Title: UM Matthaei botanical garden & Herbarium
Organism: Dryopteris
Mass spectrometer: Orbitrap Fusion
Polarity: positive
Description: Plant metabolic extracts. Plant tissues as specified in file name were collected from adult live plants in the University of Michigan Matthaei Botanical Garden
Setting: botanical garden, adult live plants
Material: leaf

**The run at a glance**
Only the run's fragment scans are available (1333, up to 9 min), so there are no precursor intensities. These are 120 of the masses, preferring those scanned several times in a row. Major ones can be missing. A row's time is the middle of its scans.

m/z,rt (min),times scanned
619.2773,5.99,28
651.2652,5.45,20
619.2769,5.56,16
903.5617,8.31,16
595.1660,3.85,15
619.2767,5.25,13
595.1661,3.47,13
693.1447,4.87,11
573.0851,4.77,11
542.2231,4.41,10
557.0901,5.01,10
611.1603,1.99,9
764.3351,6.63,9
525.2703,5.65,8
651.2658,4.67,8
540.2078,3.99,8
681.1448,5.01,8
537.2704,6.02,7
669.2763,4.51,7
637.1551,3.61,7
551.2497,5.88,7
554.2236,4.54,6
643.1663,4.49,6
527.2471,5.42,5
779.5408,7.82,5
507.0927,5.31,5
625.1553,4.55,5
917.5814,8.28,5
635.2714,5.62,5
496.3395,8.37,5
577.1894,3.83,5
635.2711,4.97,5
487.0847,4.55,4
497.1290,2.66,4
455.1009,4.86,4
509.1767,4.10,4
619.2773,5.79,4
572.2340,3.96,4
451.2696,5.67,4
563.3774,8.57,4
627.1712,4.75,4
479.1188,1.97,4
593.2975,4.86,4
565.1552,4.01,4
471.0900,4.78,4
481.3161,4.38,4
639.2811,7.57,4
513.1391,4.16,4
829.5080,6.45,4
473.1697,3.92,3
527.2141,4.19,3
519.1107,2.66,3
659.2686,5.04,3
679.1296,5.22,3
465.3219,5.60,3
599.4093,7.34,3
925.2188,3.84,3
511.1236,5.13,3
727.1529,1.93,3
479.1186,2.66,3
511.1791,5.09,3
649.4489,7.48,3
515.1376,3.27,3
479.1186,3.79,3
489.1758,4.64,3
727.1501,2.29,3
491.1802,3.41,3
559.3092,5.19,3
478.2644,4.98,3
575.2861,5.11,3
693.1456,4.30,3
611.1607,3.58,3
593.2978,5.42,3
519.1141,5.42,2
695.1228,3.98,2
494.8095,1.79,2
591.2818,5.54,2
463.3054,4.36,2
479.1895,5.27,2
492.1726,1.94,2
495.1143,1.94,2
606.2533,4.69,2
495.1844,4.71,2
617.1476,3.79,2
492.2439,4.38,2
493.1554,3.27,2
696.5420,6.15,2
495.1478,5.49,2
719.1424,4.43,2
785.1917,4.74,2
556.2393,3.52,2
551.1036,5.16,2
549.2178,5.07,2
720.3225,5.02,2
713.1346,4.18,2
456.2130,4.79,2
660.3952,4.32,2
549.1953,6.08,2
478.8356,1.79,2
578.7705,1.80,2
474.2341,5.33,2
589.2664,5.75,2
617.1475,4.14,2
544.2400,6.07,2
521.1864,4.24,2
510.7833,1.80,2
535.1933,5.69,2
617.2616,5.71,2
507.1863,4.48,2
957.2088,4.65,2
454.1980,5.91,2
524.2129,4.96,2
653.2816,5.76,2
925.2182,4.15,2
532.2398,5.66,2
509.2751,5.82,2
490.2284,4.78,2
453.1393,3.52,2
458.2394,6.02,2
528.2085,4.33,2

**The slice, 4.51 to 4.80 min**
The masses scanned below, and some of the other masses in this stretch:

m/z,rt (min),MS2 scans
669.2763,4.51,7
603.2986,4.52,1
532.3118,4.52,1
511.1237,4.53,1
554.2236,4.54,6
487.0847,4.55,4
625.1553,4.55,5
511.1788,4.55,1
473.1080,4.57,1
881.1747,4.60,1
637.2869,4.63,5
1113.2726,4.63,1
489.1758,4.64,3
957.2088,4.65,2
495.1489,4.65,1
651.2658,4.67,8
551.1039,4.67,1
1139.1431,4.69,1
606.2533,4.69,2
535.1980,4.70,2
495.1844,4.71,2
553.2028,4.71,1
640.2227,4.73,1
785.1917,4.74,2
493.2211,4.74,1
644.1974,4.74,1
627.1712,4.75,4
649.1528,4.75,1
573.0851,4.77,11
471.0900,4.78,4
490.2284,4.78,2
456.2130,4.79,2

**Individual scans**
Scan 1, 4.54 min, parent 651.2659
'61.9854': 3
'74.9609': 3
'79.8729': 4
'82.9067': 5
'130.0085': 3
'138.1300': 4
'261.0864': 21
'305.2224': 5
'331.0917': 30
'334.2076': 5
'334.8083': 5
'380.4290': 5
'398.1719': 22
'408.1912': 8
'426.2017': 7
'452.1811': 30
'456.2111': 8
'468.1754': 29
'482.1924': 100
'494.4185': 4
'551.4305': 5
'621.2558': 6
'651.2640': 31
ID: Ion formula probably C33H39N4O10+. This scan alone may not settle the call. (p = 0.72).
Annotated peaks:
- 261.0864: C13H13N2O4+
- 305.2224: C18H29N2O2+
- 331.0917: C16H15N2O6+
- 398.1719: C21H24N3O5+
- 408.1912: C23H26N3O4+
- 426.2017: C23H28N3O5+
- 452.1811: C24H26N3O6+ (C9H13NO4 lost)
- 468.1754: C24H26N3O7+ (C9H13NO3 lost)
- 482.1924: C25H28N3O7+ (C8H11NO3 lost)
- 621.2558: C32H37N4O9+ (CH2O lost)
- 651.2640: C33H39N4O10+ precursor

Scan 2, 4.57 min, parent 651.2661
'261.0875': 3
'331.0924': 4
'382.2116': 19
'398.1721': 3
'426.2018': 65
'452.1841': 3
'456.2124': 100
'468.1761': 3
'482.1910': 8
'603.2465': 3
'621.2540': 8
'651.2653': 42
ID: Ion formula probably C33H39N4O10+. This scan alone may not settle the call. (p = 0.72).
Annotated peaks:
- 382.2116: C22H28N3O3+
- 426.2018: C23H28N3O5+
- 456.2124: C24H30N3O6+ (C9H9NO4 lost)
- 482.1910: C25H28N3O7+ (C8H11NO3 lost)
- 621.2540: C32H37N4O9+ (CH2O lost)
- 651.2653: C33H39N4O10+ precursor

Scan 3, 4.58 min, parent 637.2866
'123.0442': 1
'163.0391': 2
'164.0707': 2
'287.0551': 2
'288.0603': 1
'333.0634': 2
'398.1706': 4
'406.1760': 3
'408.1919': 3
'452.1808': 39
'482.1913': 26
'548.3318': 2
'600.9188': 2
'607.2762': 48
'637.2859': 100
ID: Ion formula probably C33H41N4O9+. Another ion of the same compound would help confirm this. (p = 0.53).
Annotated peaks:
- 398.1706: C21H24N3O5+
- 406.1760: C23H24N3O4+
- 408.1919: C23H26N3O4+
- 452.1808: C24H26N3O6+ (C9H15NO3 lost)
- 482.1913: C25H28N3O7+ (C8H13NO2 lost)
- 607.2762: C32H39N4O8+ (CH2O lost)
- 637.2859: C33H41N4O9+ precursor

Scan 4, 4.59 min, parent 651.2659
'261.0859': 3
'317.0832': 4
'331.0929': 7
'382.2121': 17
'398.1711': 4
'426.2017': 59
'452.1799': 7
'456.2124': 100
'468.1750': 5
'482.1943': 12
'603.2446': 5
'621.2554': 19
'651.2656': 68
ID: Ion formula probably C33H39N4O10+. This scan alone may not settle the call. (p = 0.72).
Annotated peaks:
- 331.0929: C16H15N2O6+
- 382.2121: C22H28N3O3+
- 398.1711: C21H24N3O5+
- 426.2017: C23H28N3O5+
- 456.2124: C24H30N3O6+ (C9H9NO4 lost)
- 603.2446: C32H35N4O8+ (CH4O2 lost)
- 621.2554: C32H37N4O9+ (CH2O lost)
- 651.2656: C33H39N4O10+ precursor

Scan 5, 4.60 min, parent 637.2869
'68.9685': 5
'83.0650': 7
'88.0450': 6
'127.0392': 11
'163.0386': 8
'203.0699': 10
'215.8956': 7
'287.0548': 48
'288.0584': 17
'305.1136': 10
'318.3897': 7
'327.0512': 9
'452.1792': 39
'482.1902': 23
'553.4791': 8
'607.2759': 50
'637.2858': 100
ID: Ion formula probably C33H41N4O9+. Another ion of the same compound would help confirm this. (p = 0.60).
Annotated peaks:
- 127.0392: C6H7O3+
- 163.0386: C9H7O3+
- 203.0699: C12H11O3+
- 287.0548: C15H11O6+
- 305.1136: C15H17N2O5+
- 452.1792: C21H28N2O9+•
- 607.2759: C32H39N4O8+ (CH2O lost)
- 637.2858: C33H41N4O9+ precursor

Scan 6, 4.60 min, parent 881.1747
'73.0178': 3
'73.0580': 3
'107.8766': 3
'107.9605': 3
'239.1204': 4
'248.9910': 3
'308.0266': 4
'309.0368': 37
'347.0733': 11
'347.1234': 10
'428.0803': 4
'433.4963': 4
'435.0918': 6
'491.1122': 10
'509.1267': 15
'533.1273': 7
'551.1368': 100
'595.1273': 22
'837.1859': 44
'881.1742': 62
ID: Ion formula probably C39H38NaO22+. (p = 0.73).
Annotated peaks:
- 309.0368: C15H10NaO6+
- 347.0733: C15H16NaO8+
- 435.0918: C20H19O11+
- 491.1122: C30H19O7+
- 509.1267: C21H26NaO13+
- 533.1273: C23H26NaO13+
- 551.1368: C23H28NaO14+
- 595.1273: C24H28NaO16+
- 837.1859: C38H38NaO20+ (CO2 lost)
- 881.1742: C39H38NaO22+ precursor

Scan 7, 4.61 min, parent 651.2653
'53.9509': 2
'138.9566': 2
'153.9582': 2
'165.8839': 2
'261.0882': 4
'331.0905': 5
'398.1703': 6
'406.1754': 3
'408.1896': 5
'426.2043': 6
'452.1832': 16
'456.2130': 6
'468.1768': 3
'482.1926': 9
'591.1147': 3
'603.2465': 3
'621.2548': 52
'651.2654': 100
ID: Ion formula probably C33H39N4O10+. This scan alone may not settle the call. (p = 0.71).
Annotated peaks:
- 398.1703: C21H24N3O5+
- 406.1754: C23H24N3O4+
- 456.2130: C24H30N3O6+ (C9H9NO4 lost)
- 468.1768: C24H26N3O7+ (C9H13NO3 lost)
- 482.1926: C25H28N3O7+ (C8H11NO3 lost)
- 603.2465: C32H35N4O8+ (CH4O2 lost)
- 621.2548: C32H37N4O9+ (CH2O lost)
- 651.2654: C33H39N4O10+ precursor

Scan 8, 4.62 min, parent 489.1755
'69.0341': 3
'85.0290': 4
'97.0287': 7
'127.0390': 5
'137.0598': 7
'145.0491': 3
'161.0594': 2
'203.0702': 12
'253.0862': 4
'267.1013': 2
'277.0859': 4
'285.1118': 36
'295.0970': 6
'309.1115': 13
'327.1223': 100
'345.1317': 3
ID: Ion formula probably C25H29O10+. (p = 0.67). Class: 2-arylbenzofuran flavonoids.
Annotated peaks:
- 85.0290: C4H5O2+
- 97.0287: C5H5O2+
- 127.0390: C6H7O3+
- 137.0598: C8H9O2+
- 203.0702: C12H11O3+
- 277.0859: C18H13O3+
- 285.1118: C17H17O4+
- 295.0970: C18H15O4+ (C7H14O6 lost)
- 309.1115: C19H17O4+ (C6H12O6 lost)
- 327.1223: C19H19O5+ (C6H10O5 lost)

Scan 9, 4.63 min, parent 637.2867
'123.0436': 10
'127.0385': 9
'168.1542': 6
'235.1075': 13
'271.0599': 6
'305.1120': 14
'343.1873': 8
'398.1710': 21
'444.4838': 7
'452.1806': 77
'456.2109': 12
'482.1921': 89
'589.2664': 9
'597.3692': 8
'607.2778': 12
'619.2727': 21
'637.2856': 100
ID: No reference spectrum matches. Formula candidates: C33H41N4O9+, score 0.30. By mass alone: 127.0385 C6H7O3+, 123.0436 C7H7O2+.

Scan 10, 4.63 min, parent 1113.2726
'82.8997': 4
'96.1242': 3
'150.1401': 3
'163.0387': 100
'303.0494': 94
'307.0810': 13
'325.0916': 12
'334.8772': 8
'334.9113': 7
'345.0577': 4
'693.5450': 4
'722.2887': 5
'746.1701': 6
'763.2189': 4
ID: C51H53O28+; most likely C51H52O28 as [M+H]+. No structure assigned. (p = 0.87).
Possible structures (probability):
- O=C(C=Cc1ccc(O)c(O)c1)OCC1OC(OC2C(Oc3c(-c4ccc(O)c(O)c4)oc4cc(OC5OC(CO)C(O)C(O)C5O)cc(O)c4c3=O)OC(COC(=O)C=Cc3ccc(O)c(O)c3)C(O)C2O)C(O)C(O)C1O as [M+H]+ (in silico) 0.07
- Gentiodelphin, O=C(C=Cc1ccc(O)c(O)c1)OCC1OC(Oc2cc(-c3[o+]c4cc(O)cc(OC5OC(COC(=O)C=Cc6ccc(O)c(O)c6)C(O)C(O)C5O)c4cc3OC3OC(CO)C(O)C(O)C3O)cc(O)c2O)C(O)C(O)C1O as [M]+ 0.03
- none of these 0.90
Annotated peaks:
- 163.0387: C9H7O3+
- 303.0494: C15H11O7+
- 307.0810: C15H15O7+
- 325.0916: C15H17O8+

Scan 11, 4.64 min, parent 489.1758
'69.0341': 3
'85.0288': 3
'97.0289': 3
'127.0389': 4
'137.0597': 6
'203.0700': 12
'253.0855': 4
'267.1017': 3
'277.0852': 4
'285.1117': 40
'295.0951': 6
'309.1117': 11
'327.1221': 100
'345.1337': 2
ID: Ion formula probably C25H29O10+. (p = 0.67).
Annotated peaks:
- 127.0389: C6H7O3+
- 137.0597: C8H9O2+
- 203.0700: C12H11O3+
- 253.0855: C16H13O3+
- 285.1117: C17H17O4+
- 309.1117: C19H17O4+ (C6H12O6 lost)
- 327.1221: C19H19O5+ (C6H10O5 lost)

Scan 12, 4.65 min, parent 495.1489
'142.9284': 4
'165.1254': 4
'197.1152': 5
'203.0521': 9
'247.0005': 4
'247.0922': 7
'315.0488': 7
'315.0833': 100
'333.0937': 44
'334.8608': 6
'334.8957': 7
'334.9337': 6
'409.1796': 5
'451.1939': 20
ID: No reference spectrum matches. Formula candidates: C22H24N4NaO8+, score 0.12.

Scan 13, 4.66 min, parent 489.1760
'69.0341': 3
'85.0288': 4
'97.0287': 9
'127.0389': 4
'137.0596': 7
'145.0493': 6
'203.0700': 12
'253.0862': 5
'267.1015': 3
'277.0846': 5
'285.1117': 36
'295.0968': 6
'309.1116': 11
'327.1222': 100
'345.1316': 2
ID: Ion formula probably C25H29O10+. (p = 0.67). Class: 2-arylbenzofuran flavonoids.
Annotated peaks:
- 97.0287: C5H5O2+
- 127.0389: C6H7O3+
- 137.0596: C8H9O2+
- 145.0493: C6H9O4+
- 203.0700: C12H11O3+
- 253.0862: C16H13O3+
- 285.1117: C17H17O4+
- 295.0968: C18H15O4+ (C7H14O6 lost)
- 309.1116: C19H17O4+ (C6H12O6 lost)
- 327.1222: C19H19O5+ (C6H10O5 lost)

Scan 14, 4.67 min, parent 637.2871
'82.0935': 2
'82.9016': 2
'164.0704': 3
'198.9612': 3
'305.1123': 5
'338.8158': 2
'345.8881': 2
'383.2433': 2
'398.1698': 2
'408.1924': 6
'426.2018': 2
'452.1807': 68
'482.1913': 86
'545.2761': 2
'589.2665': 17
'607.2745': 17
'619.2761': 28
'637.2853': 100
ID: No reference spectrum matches. Formula candidates: C33H41N4O9+, score 0.31. Neutral losses: H2O to 619.2761.

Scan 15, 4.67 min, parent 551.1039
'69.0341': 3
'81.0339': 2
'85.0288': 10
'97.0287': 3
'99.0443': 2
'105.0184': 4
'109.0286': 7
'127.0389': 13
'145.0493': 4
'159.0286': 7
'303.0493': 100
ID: [M+H]+, C24H22O15, O=C(O)CC(=O)OCC1OC(Oc2c(-c3ccc(O)c(O)c3)oc3cc(O)cc(O)c3c2=O)C(O)C(O)C1O, Quercetin 3-O-malonylglucoside [level 2] Regioisomers cannot be ruled out by MS2.
Annotated peaks:
- 69.0341: C4H5O+
- 81.0339: C5H5O+
- 85.0288: C4H5O2+
- 97.0287: C5H5O2+
- 99.0443: C5H7O2+
- 105.0184: C3H5O4+
- 109.0286: C6H5O2+
- 127.0389: C6H7O3+
- 145.0493: C6H9O4+
- 159.0286: C6H7O5+
- 303.0493: C15H11O7+

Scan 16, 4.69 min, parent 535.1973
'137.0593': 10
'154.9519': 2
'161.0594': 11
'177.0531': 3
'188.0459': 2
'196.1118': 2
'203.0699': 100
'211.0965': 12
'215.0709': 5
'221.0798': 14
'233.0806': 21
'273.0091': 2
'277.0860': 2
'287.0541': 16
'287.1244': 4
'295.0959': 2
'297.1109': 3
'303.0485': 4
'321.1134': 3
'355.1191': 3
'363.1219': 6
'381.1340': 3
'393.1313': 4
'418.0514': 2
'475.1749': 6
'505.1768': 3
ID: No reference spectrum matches. No formula scored well.

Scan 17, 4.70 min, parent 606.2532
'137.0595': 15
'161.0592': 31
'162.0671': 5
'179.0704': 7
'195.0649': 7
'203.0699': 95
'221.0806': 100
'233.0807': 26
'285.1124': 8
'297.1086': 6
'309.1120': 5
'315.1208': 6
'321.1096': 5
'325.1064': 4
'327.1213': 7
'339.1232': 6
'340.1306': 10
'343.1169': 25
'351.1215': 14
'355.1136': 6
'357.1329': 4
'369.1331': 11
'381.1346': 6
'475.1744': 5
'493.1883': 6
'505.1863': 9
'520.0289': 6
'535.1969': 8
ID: Ion formula probably C28H41NNaO12+. Another ion of the same compound would help confirm this. (p = 0.75).
Annotated peaks:
- 137.0595: C8H9O2+
- 161.0592: C10H9O2+
- 179.0704: C10H11O3+
- 195.0649: C10H11O4+
- 203.0699: C12H11O3+
- 221.0806: C12H13O4+
- 233.0807: C13H13O4+
- 285.1124: C17H17O4+
- 309.1120: C19H17O4+
- 315.1208: C16H20NaO5+
- 321.1096: C18H18NaO4+
- 343.1169: C19H19O6+
- 357.1329: C20H21O6+

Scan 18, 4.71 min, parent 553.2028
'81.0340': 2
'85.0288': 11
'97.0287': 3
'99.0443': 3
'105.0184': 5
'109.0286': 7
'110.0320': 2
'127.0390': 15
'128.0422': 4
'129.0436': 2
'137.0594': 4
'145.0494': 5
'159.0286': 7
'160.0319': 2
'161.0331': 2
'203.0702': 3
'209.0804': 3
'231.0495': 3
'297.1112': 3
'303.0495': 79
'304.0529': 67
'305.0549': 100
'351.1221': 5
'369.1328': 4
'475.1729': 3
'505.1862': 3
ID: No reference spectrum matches. No formula scored well. By mass alone: 159.0286 C6H7O5+, 145.0494 C6H9O4+, 127.0390 C6H7O3+, 109.0286 C6H5O2+, 105.0184 C3H5O4+, 85.0288 C4H5O2+.

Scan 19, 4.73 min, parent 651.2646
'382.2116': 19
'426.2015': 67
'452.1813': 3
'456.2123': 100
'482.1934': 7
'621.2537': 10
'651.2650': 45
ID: Ion formula probably C33H39N4O10+. This scan alone may not settle the call. (p = 0.69).
Annotated peaks:
- 382.2116: C22H28N3O3+
- 426.2015: C23H28N3O5+
- 456.2123: C24H30N3O6+ (C9H9NO4 lost)
- 621.2537: C32H37N4O9+ (CH2O lost)
- 651.2650: C33H39N4O10+ precursor

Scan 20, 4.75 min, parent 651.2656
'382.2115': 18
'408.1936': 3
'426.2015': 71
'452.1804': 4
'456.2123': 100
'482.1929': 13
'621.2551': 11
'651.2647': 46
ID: Ion formula probably C33H39N4O10+. This scan alone may not settle the call. (p = 0.72).
Annotated peaks:
- 382.2115: C22H28N3O3+
- 426.2015: C23H28N3O5+
- 452.1804: C24H26N3O6+ (C9H13NO4 lost)
- 456.2123: C24H30N3O6+ (C9H9NO4 lost)
- 482.1929: C25H28N3O7+ (C8H11NO3 lost)
- 621.2551: C32H37N4O9+ (CH2O lost)
- 651.2647: C33H39N4O10+ precursor

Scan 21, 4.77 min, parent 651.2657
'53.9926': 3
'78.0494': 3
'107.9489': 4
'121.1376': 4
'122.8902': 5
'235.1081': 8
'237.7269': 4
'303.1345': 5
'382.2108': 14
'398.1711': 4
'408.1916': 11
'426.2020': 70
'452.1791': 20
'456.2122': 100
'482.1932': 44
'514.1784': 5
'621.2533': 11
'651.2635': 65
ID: C33H39N4O10+; most likely C33H38N4O10 as [M+H]+. No structure assigned. This scan alone may not settle the call. (p = 0.86).
Annotated peaks:
- 235.1081: C12H15N2O3+
- 303.1345: C16H19N2O4+
- 382.2108: C19H30N2O6+•
- 398.1711: C21H24N3O5+
- 408.1916: C23H26N3O4+
- 426.2020: C23H28N3O5+
- 452.1791: C21H28N2O9+•
- 456.2122: C24H30N3O6+ (C9H9NO4 lost)
- 482.1932: C25H28N3O7+ (C8H11NO3 lost)
- 651.2635: C33H39N4O10+ precursor

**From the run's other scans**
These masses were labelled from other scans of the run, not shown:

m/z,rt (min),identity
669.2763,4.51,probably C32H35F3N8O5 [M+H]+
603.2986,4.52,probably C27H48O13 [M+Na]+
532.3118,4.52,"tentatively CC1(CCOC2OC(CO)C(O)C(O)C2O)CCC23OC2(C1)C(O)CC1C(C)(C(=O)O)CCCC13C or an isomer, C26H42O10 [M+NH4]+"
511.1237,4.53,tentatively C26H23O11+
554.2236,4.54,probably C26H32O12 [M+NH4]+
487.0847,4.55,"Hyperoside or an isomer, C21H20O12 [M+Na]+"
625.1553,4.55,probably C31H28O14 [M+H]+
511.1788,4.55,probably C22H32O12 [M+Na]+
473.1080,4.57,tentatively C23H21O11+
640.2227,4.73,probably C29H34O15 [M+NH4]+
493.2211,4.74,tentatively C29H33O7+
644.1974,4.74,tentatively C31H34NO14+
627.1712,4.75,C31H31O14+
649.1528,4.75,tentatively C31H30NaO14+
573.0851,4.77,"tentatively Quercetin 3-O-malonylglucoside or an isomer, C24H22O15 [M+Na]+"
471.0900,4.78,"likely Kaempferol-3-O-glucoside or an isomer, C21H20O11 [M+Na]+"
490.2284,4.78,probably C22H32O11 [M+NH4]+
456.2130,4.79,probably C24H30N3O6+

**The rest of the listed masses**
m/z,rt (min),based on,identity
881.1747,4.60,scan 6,tentatively C39H38NaO22+
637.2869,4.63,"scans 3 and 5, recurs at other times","tentatively C33H41N4O9+ (perhaps background, or a peak's tail)"
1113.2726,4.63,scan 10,probably C51H52O28 [M+H]+
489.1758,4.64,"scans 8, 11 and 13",tentatively C25H29O10+
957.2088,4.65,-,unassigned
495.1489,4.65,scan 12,unassigned
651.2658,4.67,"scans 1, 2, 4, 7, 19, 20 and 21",probably C33H38N4O10 [M+H]+
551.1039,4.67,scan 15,"putatively Quercetin 3-O-malonylglucoside or an isomer, C24H22O15 [M+H]+"
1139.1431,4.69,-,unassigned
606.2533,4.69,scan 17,tentatively C28H41NNaO12+
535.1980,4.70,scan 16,unassigned
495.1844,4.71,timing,probably [M+Na]+ of the molecule that gives 490.2284 (C22H32O11)
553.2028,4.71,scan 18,unassigned
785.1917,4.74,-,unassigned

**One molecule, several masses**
- At 4.78 min, 2 masses probably come from one molecule, C22H32O11: 490.2284 [M+NH4]+ and 495.1844 [M+Na]+.